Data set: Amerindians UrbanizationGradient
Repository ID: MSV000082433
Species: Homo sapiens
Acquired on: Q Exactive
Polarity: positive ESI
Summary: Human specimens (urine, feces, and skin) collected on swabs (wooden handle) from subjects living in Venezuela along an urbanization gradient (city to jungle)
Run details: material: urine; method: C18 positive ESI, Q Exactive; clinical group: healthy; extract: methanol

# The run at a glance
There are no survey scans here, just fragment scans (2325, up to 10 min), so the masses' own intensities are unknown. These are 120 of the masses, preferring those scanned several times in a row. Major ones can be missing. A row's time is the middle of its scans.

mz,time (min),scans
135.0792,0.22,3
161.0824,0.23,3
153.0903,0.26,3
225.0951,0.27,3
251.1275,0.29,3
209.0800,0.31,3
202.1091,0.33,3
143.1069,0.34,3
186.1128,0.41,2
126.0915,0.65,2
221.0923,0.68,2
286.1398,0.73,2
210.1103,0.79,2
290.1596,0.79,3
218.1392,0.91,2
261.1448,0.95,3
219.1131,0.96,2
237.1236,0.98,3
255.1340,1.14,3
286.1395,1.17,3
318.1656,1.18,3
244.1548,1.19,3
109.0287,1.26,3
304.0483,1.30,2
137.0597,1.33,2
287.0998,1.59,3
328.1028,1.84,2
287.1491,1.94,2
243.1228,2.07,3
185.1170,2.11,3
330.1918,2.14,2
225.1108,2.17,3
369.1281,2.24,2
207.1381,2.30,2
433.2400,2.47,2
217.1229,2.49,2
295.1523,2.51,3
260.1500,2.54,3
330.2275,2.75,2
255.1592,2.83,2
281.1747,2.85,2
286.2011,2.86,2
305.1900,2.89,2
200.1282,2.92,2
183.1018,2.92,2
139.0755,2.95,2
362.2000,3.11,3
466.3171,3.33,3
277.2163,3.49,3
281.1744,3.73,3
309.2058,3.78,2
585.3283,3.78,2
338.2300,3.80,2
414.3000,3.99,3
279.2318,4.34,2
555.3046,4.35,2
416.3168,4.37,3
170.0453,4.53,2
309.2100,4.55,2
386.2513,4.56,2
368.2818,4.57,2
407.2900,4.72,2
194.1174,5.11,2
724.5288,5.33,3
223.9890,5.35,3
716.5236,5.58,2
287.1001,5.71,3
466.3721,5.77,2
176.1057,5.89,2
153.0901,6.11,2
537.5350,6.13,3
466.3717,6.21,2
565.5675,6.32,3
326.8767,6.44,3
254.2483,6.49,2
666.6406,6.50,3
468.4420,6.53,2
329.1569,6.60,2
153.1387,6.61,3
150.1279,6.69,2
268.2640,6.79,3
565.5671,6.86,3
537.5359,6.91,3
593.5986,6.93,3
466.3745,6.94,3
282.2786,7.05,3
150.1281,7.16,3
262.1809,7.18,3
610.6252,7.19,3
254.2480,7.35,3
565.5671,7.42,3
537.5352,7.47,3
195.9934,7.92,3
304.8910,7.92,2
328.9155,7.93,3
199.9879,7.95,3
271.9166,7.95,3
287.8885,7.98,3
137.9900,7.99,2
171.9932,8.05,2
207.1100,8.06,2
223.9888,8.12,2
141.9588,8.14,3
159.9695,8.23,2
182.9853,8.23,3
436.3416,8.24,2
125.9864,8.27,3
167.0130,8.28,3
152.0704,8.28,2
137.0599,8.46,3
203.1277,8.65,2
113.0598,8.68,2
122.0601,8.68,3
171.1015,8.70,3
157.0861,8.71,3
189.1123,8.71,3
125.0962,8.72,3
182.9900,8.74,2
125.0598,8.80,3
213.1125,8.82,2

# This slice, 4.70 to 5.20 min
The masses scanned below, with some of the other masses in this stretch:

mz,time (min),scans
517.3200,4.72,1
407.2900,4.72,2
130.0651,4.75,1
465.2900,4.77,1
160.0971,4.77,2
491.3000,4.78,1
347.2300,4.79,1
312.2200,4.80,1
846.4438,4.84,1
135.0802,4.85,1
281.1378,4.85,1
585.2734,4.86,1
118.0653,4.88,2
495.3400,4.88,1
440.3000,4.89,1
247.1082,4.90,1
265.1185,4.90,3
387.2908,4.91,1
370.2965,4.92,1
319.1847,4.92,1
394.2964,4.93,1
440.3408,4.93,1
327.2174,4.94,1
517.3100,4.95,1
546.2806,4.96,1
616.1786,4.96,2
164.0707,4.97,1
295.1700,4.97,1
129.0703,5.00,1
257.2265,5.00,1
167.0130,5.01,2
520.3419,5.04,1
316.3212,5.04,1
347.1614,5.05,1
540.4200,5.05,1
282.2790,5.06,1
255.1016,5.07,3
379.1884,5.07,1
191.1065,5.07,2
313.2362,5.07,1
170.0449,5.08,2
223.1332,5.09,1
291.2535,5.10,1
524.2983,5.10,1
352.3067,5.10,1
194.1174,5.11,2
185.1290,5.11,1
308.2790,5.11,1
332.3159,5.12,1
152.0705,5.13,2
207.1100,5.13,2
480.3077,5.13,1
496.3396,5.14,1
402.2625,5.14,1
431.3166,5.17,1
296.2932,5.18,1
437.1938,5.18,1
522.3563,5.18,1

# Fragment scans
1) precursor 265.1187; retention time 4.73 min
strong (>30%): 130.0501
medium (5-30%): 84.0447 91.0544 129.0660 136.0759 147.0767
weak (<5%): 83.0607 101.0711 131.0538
Neutral formula C13H16N2O4 ([M+H]+); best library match Phenylacetylglutamine, SMILES NC(=O)CCC(NC(=O)Cc1ccccc1)C(=O)O.
Fragment ions: m/z 83.0607 C4H7N2+; m/z 84.0447 C4H6NO+; m/z 91.0544 C7H7+ benzyl/tropylium; m/z 101.0711 C4H9N2O+; m/z 129.0660 C5H9N2O2+; m/z 130.0501 C5H8NO3+ (*C(CCC(N)=O)C(=O)O); m/z 136.0759 C8H10NO+ (*NC(=O)Cc1ccccc1); m/z 147.0767 C5H11N2O3+ (*NC(CCC(N)=O)C(=O)O)

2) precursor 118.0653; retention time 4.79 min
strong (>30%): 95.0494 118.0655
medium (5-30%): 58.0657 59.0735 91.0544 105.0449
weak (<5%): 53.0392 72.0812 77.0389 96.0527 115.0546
Ion formula C8H8N+; adduct and structure open.

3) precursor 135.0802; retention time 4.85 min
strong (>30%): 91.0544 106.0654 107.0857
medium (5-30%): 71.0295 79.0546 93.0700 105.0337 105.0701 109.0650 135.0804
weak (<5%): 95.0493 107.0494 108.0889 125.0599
Ion formula C9H11O+; adduct and structure open. Estimated probability 1.00.
Fragment ions: m/z 79.0546 C6H7+; m/z 91.0544 C7H7+; m/z 93.0700 C7H9+; m/z 95.0493 C6H7O+; m/z 105.0337 C7H5O+; m/z 105.0701 C8H9+; m/z 107.0857 C8H11+; m/z 109.0650 C7H9O+; m/z 135.0804 precursor

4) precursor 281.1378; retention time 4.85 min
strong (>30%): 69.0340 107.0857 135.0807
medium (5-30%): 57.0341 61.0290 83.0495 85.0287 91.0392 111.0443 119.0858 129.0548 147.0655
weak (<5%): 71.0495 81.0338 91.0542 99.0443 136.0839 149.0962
Ion formula C15H21O5+; adduct and structure open. Estimated probability 1.00.
Structure candidates for C15H22O6 [M+H-H2O]+, most likely first: Cc1ccc(C2OC(CO)C(O)C(C(O)CO)O2)cc1C, p=0.27; Cc1ccc(C2OCC(O)C(C(O)C(O)CO)O2)cc1C, p=0.09; Cc1ccc(C2OCC(O)C(C(O)C(O)CO)O2)c(C)c1, p=0.07; something else, p=0.57
Fragment ions: m/z 57.0341 C3H5O+; m/z 61.0290 C2H5O2+; m/z 69.0340 C4H5O+; m/z 81.0338 C5H5O+; m/z 83.0495 C5H7O+; m/z 85.0287 C4H5O2+; m/z 91.0392 C3H7O3+; m/z 107.0857 C8H11+; m/z 111.0443 C6H7O2+; m/z 119.0858 C9H11+; m/z 129.0548 C6H9O3+; m/z 135.0807 C9H11O+; m/z 147.0655 C6H11O4+

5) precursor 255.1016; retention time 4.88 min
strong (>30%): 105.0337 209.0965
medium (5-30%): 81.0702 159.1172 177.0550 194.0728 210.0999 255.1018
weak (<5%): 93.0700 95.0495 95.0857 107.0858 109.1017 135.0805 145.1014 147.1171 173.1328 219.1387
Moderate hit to Ketoprofen, CC(C(=O)O)c1cccc(C(=O)c2ccccc2)c1; C16H14O3 as [M+H]+. The formula is firmer than the structure. Compound class: Benzenoids / Benzene and substituted derivatives.
Fragment ions: m/z 105.0337 C7H5O+; m/z 177.0550 C10H9O3+; m/z 209.0965 C15H13O+; m/z 255.1018 precursor

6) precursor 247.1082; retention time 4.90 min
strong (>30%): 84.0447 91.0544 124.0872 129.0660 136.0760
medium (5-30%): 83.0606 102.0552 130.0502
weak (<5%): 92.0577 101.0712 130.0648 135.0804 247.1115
[M+H]+ of Antineoplaston A10 (C13H14N2O3); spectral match. O=C1CCC(NC(=O)Cc2ccccc2)C(=O)N1. (Carboxylic acids and derivatives).
Fragment ions: m/z 83.0606 C4H7N2+; m/z 84.0447 C4H6NO+; m/z 91.0544 C7H7+ benzyl/tropylium; m/z 101.0712 C4H9N2O+; m/z 129.0660 C5H9N2O2+ (*NC1CCC(=O)NC1=O); m/z 136.0760 C8H10NO+ (*NC(=O)Cc1ccccc1)

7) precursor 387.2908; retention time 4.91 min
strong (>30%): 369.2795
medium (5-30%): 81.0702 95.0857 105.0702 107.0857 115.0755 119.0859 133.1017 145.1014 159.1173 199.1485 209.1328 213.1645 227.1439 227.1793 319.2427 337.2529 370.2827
Ion formula C25H39O3+; adduct and structure open. Estimated probability 1.00. Likely class: Steroids and steroid derivatives.
Fragment ions: m/z 81.0702 C6H9+; m/z 95.0857 C7H11+; m/z 105.0702 C8H9+; m/z 107.0857 C8H11+; m/z 115.0755 C6H11O2+; m/z 119.0859 C9H11+; m/z 133.1017 C10H13+; m/z 145.1014 C11H13+; m/z 159.1173 C12H15+; m/z 199.1485 C15H19+; m/z 209.1328 C16H17+; m/z 213.1645 C16H21+; m/z 227.1439 C16H19O+; m/z 227.1793 C17H23+; m/z 319.2427 C24H31+; m/z 337.2529 C24H33O+; m/z 369.2795 C25H37O2+

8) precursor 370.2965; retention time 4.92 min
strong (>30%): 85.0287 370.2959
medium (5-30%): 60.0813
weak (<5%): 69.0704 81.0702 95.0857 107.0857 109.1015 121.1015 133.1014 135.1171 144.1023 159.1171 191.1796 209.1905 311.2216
[M+H]+ of CAR 14:1, C21H39NO4 (rule-based lipid annotation).
Fragment ions: m/z 60.0813 C3H10N+; m/z 85.0287 C4H5O2+; m/z 95.0857 C7H11+; m/z 121.1015 C9H13+; m/z 135.1171 C10H15+; m/z 311.2216 C18H31O4+; m/z 370.2959 precursor

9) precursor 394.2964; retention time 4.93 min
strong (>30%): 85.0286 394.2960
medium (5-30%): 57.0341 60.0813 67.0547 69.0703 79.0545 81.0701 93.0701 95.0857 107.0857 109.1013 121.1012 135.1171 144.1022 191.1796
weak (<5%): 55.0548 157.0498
Ion formula C23H40NO4+; adduct and structure open. Estimated probability 1.00. Likely class: Fatty Acyls.
Fragment ions: m/z 57.0341 C3H5O+; m/z 60.0813 C3H10N+; m/z 67.0547 C5H7+; m/z 69.0703 C5H9+; m/z 79.0545 C6H7+; m/z 81.0701 C6H9+; m/z 85.0286 C4H5O2+; m/z 93.0701 C7H9+; m/z 95.0857 C7H11+; m/z 107.0857 C8H11+; m/z 109.1013 C8H13+; m/z 121.1012 C9H13+; m/z 135.1171 C10H15+; m/z 144.1022 C7H14NO2+; m/z 157.0498 C7H9O4+; m/z 191.1796 C14H23+; m/z 394.2960 precursor

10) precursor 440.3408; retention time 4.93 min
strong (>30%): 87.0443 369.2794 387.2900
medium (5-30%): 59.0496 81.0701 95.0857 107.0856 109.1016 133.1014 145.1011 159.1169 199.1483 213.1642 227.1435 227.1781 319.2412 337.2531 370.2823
Cholic Acid, Methyl Ester, COC(=O)CCC(C)C1CCC2C3C(O)CC4CC(O)CCC4(C)C3CC(O)C12C or a close isomer (C25H42O5, [M+NH4]+). Estimated probability 0.91.
Structure candidates for C25H42O5 [M+NH4]+, most likely first: Cholic Acid, Methyl Ester, COC(=O)CCC(C)C1CCC2C3C(O)CC4CC(O)CCC4(C)C3CC(O)C12C, p=0.27; CC(CC(C)C1CCC2C3C(O)CC4CC(O)CCC4(C)C3CC(O)C12C)C(=O)O, p=0.06; COC(=O)CCC(C)C1CC(O)C2C3C(O)CC4CC(O)CCC4(C)C3CCC12C, p=0.03; something else, p=0.64
Fragment ions: m/z 59.0496 C3H7O+; m/z 81.0701 C6H9+; m/z 87.0443 C4H7O2+; m/z 95.0857 C7H11+; m/z 107.0856 C8H11+; m/z 109.1016 C8H13+; m/z 133.1014 C10H13+; m/z 145.1011 C11H13+; m/z 159.1169 C12H15+; m/z 199.1483 C15H19+; m/z 213.1642 C16H21+; m/z 227.1435 C16H19O+; m/z 337.2531 C24H33O+; m/z 369.2794 C25H37O2+; m/z 387.2900 C25H39O3+

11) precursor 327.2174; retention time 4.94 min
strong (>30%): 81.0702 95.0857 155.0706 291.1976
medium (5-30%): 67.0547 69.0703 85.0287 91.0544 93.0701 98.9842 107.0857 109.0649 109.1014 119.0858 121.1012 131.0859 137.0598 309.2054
Ion formula C18H31O5+; adduct and structure open. Estimated probability 0.99.
Fragment ions: m/z 67.0547 C5H7+; m/z 69.0703 C5H9+; m/z 81.0702 C6H9+; m/z 85.0287 C4H5O2+; m/z 91.0544 C7H7+; m/z 93.0701 C7H9+; m/z 95.0857 C7H11+; m/z 107.0857 C8H11+; m/z 109.0649 C7H9O+; m/z 109.1014 C8H13+; m/z 119.0858 C9H11+; m/z 121.1012 C9H13+; m/z 131.0859 C10H11+; m/z 137.0598 C8H9O2+; m/z 155.0706 C8H11O3+; m/z 291.1976 C18H27O3+; m/z 309.2054 C18H29O4+

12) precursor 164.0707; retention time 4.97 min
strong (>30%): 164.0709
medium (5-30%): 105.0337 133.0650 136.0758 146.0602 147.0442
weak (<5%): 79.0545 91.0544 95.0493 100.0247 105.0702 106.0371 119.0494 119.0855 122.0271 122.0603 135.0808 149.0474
Ion formula C9H10NO2+; adduct and structure open. Estimated probability 0.99.
Fragment ions: m/z 79.0545 C6H7+; m/z 91.0544 C7H7+; m/z 95.0493 C6H7O+; m/z 105.0337 C7H5O+; m/z 105.0702 C8H9+; m/z 119.0494 C8H7O+; m/z 122.0603 C7H8NO+; m/z 136.0758 C8H10NO+; m/z 146.0602 C9H8NO+; m/z 147.0442 C9H7O2+; m/z 149.0474 C8H7NO2+•; m/z 164.0709 precursor

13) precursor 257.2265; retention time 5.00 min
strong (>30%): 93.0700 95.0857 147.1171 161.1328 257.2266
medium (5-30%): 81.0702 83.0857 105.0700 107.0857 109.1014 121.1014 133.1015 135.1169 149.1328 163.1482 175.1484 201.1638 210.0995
Ion formula C19H29+; adduct and structure open. Estimated probability 1.00.
Structure candidates, most likely first: Androstane-3,17-diol, CC12CCC3C(CCC4CC(O)CCC43C)C1CCC2O as [M+H-2H2O]+, p=0.08; CC12CCCC1C1CC=C3CC(O)CCC3(C)C1CC2 as [M+H-H2O]+, p=0.08; CC12CCCC=C1CCC1C2CCC2(C)C(O)CCC12 as [M+H-H2O]+, p=0.08; something else, p=0.76
Fragment ions: m/z 81.0702 C6H9+; m/z 83.0857 C6H11+; m/z 93.0700 C7H9+; m/z 95.0857 C7H11+; m/z 105.0700 C8H9+; m/z 107.0857 C8H11+; m/z 109.1014 C8H13+; m/z 121.1014 C9H13+; m/z 133.1015 C10H13+; m/z 135.1169 C10H15+; m/z 147.1171 C11H15+; m/z 149.1328 C11H17+; m/z 161.1328 C12H17+; m/z 163.1482 C12H19+; m/z 175.1484 C13H19+; m/z 201.1638 C15H21+; m/z 257.2266 precursor

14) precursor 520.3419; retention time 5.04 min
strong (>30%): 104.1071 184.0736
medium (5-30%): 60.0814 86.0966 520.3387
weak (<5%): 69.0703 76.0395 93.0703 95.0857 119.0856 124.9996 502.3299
lysophosphatidylcholine; LPC 18:2; C26H50NO7P; [M+H]+.
Fragment ions: m/z 60.0814 C3H10N+; m/z 86.0966 C5H12N+; m/z 104.1071 C5H14NO+; m/z 184.0736 C5H15NO4P+; m/z 520.3387 precursor

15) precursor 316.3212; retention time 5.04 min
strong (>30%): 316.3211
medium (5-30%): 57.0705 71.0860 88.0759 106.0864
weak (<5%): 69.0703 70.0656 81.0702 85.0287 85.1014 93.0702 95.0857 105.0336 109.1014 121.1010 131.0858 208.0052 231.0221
Ion formula C19H42NO2+; adduct and structure open. Estimated probability 1.00.
Fragment ions: m/z 57.0705 C4H9+; m/z 69.0703 C5H9+; m/z 71.0860 C5H11+; m/z 81.0702 C6H9+; m/z 85.1014 C6H13+; m/z 93.0702 C7H9+; m/z 95.0857 C7H11+; m/z 109.1014 C8H13+; m/z 316.3211 precursor

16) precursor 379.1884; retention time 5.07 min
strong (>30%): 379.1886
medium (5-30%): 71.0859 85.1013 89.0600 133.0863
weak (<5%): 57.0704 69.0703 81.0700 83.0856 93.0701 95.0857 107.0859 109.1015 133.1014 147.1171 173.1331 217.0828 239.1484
Tentative composition C22H28NaO4+. Estimated probability 0.57.
Fragment ions: m/z 57.0704 C4H9+; m/z 69.0703 C5H9+; m/z 71.0859 C5H11+; m/z 81.0700 C6H9+; m/z 83.0856 C6H11+; m/z 85.1013 C6H13+; m/z 93.0701 C7H9+; m/z 95.0857 C7H11+; m/z 107.0859 C8H11+; m/z 109.1015 C8H13+; m/z 133.1014 C10H13+; m/z 147.1171 C11H15+; m/z 173.1331 C13H17+; m/z 217.0828 C11H14NaO3+; m/z 379.1886 precursor

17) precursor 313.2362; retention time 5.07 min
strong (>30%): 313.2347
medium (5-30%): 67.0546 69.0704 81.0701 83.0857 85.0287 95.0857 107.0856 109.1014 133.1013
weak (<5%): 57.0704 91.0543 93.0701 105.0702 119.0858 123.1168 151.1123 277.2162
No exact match. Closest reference: FA 20:3;O2 ([M+H]+ 339.2530), shifted by -26.0157 (-C2H2). So [M+H]+ of C18H32O4. The formula is firmer than the structure.
Fragment ions: m/z 57.0704 C4H9+; m/z 67.0546 C5H7+; m/z 69.0704 C5H9+; m/z 81.0701 C6H9+; m/z 83.0857 C6H11+; m/z 85.0287 C4H5O2+; m/z 91.0543 C7H7+; m/z 93.0701 C7H9+; m/z 95.0857 C7H11+; m/z 105.0702 C8H9+; m/z 107.0856 C8H11+; m/z 109.1014 C8H13+; m/z 119.0858 C9H11+; m/z 123.1168 C9H15+; m/z 133.1013 C10H13+; m/z 277.2162 C18H29O2+; m/z 313.2347 precursor

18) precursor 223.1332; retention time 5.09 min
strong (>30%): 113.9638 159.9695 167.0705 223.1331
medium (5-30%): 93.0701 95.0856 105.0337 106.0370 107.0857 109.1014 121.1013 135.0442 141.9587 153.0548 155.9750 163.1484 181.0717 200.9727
Likely formula C13H18O3 ([M+H]+, ion C13H19O3+). This scan alone may not settle the call. Estimated probability 0.83.
Fragment ions: m/z 93.0701 C7H9+; m/z 95.0856 C7H11+; m/z 105.0337 C7H5O+; m/z 107.0857 C8H11+; m/z 109.1014 C8H13+; m/z 121.1013 C9H13+; m/z 135.0442 C8H7O2+; m/z 153.0548 C8H9O3+; m/z 167.0705 C9H11O3+; m/z 223.1331 precursor

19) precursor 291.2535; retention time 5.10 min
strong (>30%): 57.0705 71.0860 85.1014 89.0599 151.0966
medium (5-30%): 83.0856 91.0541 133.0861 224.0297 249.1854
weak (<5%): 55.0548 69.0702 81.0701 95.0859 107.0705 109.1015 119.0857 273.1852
[M+H]+ of C16H34O4; probably 2-[2-(2-decoxyethoxy)ethoxy]ethanol, CCCCCCCCCCOCCOCCOCCO or a near isomer. Estimated probability 0.71. Likely class: Organooxygen compounds.
Fragment ions: m/z 57.0705 C4H9+; m/z 71.0860 C5H11+; m/z 83.0856 C6H11+; m/z 85.1014 C6H13+; m/z 91.0541 C7H7+; m/z 151.0966 C6H15O4+

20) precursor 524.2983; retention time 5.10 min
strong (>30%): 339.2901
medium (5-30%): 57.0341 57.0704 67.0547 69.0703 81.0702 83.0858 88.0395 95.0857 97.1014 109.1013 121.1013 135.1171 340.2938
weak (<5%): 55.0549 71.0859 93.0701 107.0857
Ion formula C24H47NO9P+; adduct and structure open. Estimated probability 1.00. Likely class: Glycerophospholipids.
Fragment ions: m/z 55.0549 C4H7+; m/z 57.0341 C3H5O+; m/z 57.0704 C4H9+; m/z 67.0547 C5H7+; m/z 69.0703 C5H9+; m/z 81.0702 C6H9+; m/z 83.0858 C6H11+; m/z 88.0395 C3H6NO2+; m/z 93.0701 C7H9+; m/z 95.0857 C7H11+; m/z 97.1014 C7H13+; m/z 107.0857 C8H11+; m/z 109.1013 C8H13+; m/z 121.1013 C9H13+; m/z 135.1171 C10H15+; m/z 339.2901 C21H39O3+

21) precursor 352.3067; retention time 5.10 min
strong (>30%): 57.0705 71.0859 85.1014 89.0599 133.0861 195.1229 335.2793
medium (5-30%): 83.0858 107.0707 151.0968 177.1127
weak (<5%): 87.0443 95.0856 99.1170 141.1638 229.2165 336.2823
Likely formula C18H38O5 ([M+NH4]+, ion C18H42NO5+). Estimated probability 0.96. Likely class: Organooxygen compounds.
Structure candidates for C18H38O5 [M+NH4]+, most likely first: 2-[2-[2-(2-decoxyethoxy)ethoxy]ethoxy]ethanol, CCCCCCCCCCOCCOCCOCCOCCO, p=0.37; 2-[2-[2-[2-(8-methylnonoxy)ethoxy]ethoxy]ethoxy]ethanol, CC(C)CCCCCCCOCCOCCOCCOCCO, p=0.05; something else, p=0.58
Fragment ions: m/z 57.0705 C4H9+; m/z 71.0859 C5H11+; m/z 83.0858 C6H11+; m/z 85.1014 C6H13+; m/z 99.1170 C7H15+; m/z 107.0707 C4H11O3+; m/z 151.0968 C6H15O4+; m/z 195.1229 C8H19O5+; m/z 335.2793 C18H39O5+

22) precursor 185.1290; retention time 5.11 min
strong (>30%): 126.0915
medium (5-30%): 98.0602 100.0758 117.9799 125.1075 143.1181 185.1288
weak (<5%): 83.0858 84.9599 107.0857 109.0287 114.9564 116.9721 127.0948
Likely formula C9H16N2O2 ([M+H]+, ion C9H17N2O2+). Estimated probability 0.87.
Structure candidates for C9H16N2O2 [M+H]+, most likely first: N-[3-(2-oxopyrrolidin-1-yl)propyl]acetamide, CC(=O)NCCCN1CCCC1=O, p=0.43; something else, p=0.57
Fragment ions: m/z 98.0602 C5H8NO+; m/z 100.0758 C5H10NO+; m/z 125.1075 C7H13N2+; m/z 126.0915 C7H12NO+; m/z 143.1181 C7H15N2O+; m/z 185.1288 precursor

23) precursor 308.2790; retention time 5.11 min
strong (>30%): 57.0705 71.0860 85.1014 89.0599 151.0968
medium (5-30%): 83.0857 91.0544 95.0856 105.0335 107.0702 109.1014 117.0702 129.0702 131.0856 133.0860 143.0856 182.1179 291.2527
Comes out with scan 19, and together they fit one molecule, C16H34O4, as [M+H]+ there and [M+NH4]+ here. [M+NH4]+ of C16H34O4; a weak lead is 2-[2-(2-decoxyethoxy)ethoxy]ethanol, CCCCCCCCCCOCCOCCOCCO or something close to it. Estimated probability 0.51. Likely class: Organooxygen compounds.
Structure candidates for C16H34O4 [M+NH4]+, most likely first: 2-[2-(2-decoxyethoxy)ethoxy]ethanol, CCCCCCCCCCOCCOCCOCCO, p=0.32; 2-[2-[2-(7-methylnonoxy)ethoxy]ethoxy]ethanol, CCC(C)CCCCCCOCCOCCOCCO, p=0.06; 2-[2-[2-(8-methylnonoxy)ethoxy]ethoxy]ethanol, CC(C)CCCCCCCOCCOCCOCCO, p=0.05; 2-[2-[2-(3-methylnonoxy)ethoxy]ethoxy]ethanol, CCCCCCC(C)CCOCCOCCOCCO, p=0.04; 2-[2-[2-(2-methylnonoxy)ethoxy]ethoxy]ethanol, CCCCCCCC(C)COCCOCCOCCO, p=0.03; something else, p=0.50
Fragment ions: m/z 57.0705 C4H9+; m/z 71.0860 C5H11+; m/z 83.0857 C6H11+; m/z 85.1014 C6H13+; m/z 91.0544 C7H7+; m/z 95.0856 C7H11+; m/z 107.0702 C4H11O3+; m/z 109.1014 C8H13+; m/z 151.0968 C6H15O4+; m/z 291.2527 C16H35O4+

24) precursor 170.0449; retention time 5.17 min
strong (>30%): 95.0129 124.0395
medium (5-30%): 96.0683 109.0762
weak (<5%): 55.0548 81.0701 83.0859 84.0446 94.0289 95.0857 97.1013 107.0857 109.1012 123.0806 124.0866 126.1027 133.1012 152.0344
[M+H]+ of C7H7NO4, probably N-(2-furoyl)glycine, O=C(O)CNC(=O)c1ccco1. This scan alone may not settle the call. Estimated probability 0.79.
Structure candidates for C7H7NO4 [M+H]+, most likely first: N-(2-furoyl)glycine, O=C(O)CNC(=O)c1ccco1, p=0.79; something else, p=0.21
Fragment ions: m/z 95.0129 C5H3O2+ (*C(=O)c1ccco1); m/z 124.0395 C6H6NO2+

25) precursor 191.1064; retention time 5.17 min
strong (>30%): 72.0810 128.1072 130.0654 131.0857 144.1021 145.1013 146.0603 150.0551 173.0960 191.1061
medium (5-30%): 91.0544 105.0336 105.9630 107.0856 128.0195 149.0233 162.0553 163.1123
Ion formula C12H15O2+; adduct and structure open. This scan alone may not settle the call. Much of the strong signal is not assigned to this ion.

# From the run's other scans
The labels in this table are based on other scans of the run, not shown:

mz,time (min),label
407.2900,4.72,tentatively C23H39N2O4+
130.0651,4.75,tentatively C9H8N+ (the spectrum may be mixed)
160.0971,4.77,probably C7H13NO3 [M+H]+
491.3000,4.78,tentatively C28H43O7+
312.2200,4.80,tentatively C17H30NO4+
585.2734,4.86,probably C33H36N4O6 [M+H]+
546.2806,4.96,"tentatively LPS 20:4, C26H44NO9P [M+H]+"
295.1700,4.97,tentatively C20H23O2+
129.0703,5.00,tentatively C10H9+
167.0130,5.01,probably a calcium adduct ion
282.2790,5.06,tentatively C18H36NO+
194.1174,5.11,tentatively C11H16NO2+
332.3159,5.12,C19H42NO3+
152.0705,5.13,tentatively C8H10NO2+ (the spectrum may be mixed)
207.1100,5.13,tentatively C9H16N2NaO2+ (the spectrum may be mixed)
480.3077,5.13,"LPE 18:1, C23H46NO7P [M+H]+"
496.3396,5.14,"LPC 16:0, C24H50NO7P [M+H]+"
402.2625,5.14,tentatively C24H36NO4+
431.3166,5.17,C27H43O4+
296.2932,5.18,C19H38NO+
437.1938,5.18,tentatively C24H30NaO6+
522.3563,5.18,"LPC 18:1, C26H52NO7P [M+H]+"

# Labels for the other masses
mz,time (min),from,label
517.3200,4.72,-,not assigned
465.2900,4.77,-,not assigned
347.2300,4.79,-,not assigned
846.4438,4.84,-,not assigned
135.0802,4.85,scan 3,C9H11O+
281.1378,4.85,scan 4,C15H21O5+
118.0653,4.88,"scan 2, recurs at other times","probably C8H8N+ (perhaps background, or a peak's tail)"
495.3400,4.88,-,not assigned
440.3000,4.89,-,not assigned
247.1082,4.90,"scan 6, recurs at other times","putatively Antineoplaston A10, C13H14N2O3 [M+H]+ (perhaps background, or a peak's tail)"
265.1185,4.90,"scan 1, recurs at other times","putatively Phenylacetylglutamine, C13H16N2O4 [M+H]+ (perhaps background, or a peak's tail)"
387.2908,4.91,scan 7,C25H39O3+
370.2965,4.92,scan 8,"CAR 14:1, C21H39NO4 [M+H]+"
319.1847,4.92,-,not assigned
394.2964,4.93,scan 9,C23H40NO4+
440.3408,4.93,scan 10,"Cholic Acid, Methyl Ester or an isomer, C25H42O5 [M+NH4]+"
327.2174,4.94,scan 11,C18H31O5+
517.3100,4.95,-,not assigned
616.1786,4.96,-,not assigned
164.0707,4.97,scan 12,C9H10NO2+
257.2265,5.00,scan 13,C19H29+
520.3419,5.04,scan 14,"LPC 18:2, C26H50NO7P [M+H]+"
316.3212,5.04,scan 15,C19H42NO2+
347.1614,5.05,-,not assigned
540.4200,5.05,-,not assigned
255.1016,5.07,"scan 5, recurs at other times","tentatively Ketoprofen or an isomer, C16H14O3 [M+H]+ (perhaps background, or a peak's tail)"
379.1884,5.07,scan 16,tentatively C22H28NaO4+
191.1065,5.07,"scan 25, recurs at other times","probably C12H15O2+ (the spectrum may be mixed) (perhaps background, or a peak's tail)"
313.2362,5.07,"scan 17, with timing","probably C18H32O4 [M+H]+, though it may just be [M+Na]+ of the molecule that gives 291.2535 (likely 2-[2-(2-decoxyethoxy)ethoxy]ethanol or an isomer), usually a lab contaminant"
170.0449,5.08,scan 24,"likely N-(2-furoyl)glycine, C7H7NO4 [M+H]+"
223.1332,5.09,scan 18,probably C13H18O3 [M+H]+
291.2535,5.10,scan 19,"likely 2-[2-(2-decoxyethoxy)ethoxy]ethanol or an isomer, C16H34O4 [M+H]+, usually a lab contaminant"
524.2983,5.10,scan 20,C24H47NO9P+
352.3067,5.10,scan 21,probably C18H38O5 [M+NH4]+
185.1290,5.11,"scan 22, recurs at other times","probably C9H16N2O2 [M+H]+ (perhaps background, or a peak's tail)"
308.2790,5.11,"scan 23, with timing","probably [M+NH4]+ of the molecule that gives 291.2535 (likely 2-[2-(2-decoxyethoxy)ethoxy]ethanol or an isomer), usually a lab contaminant"

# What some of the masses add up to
- At 5.10 min, 2 masses probably come from one molecule, likely 2-[2-(2-decoxyethoxy)ethoxy]ethanol or an isomer (C16H34O4), usually a lab contaminant: 291.2535 [M+H]+ and 308.2790 [M+NH4]+.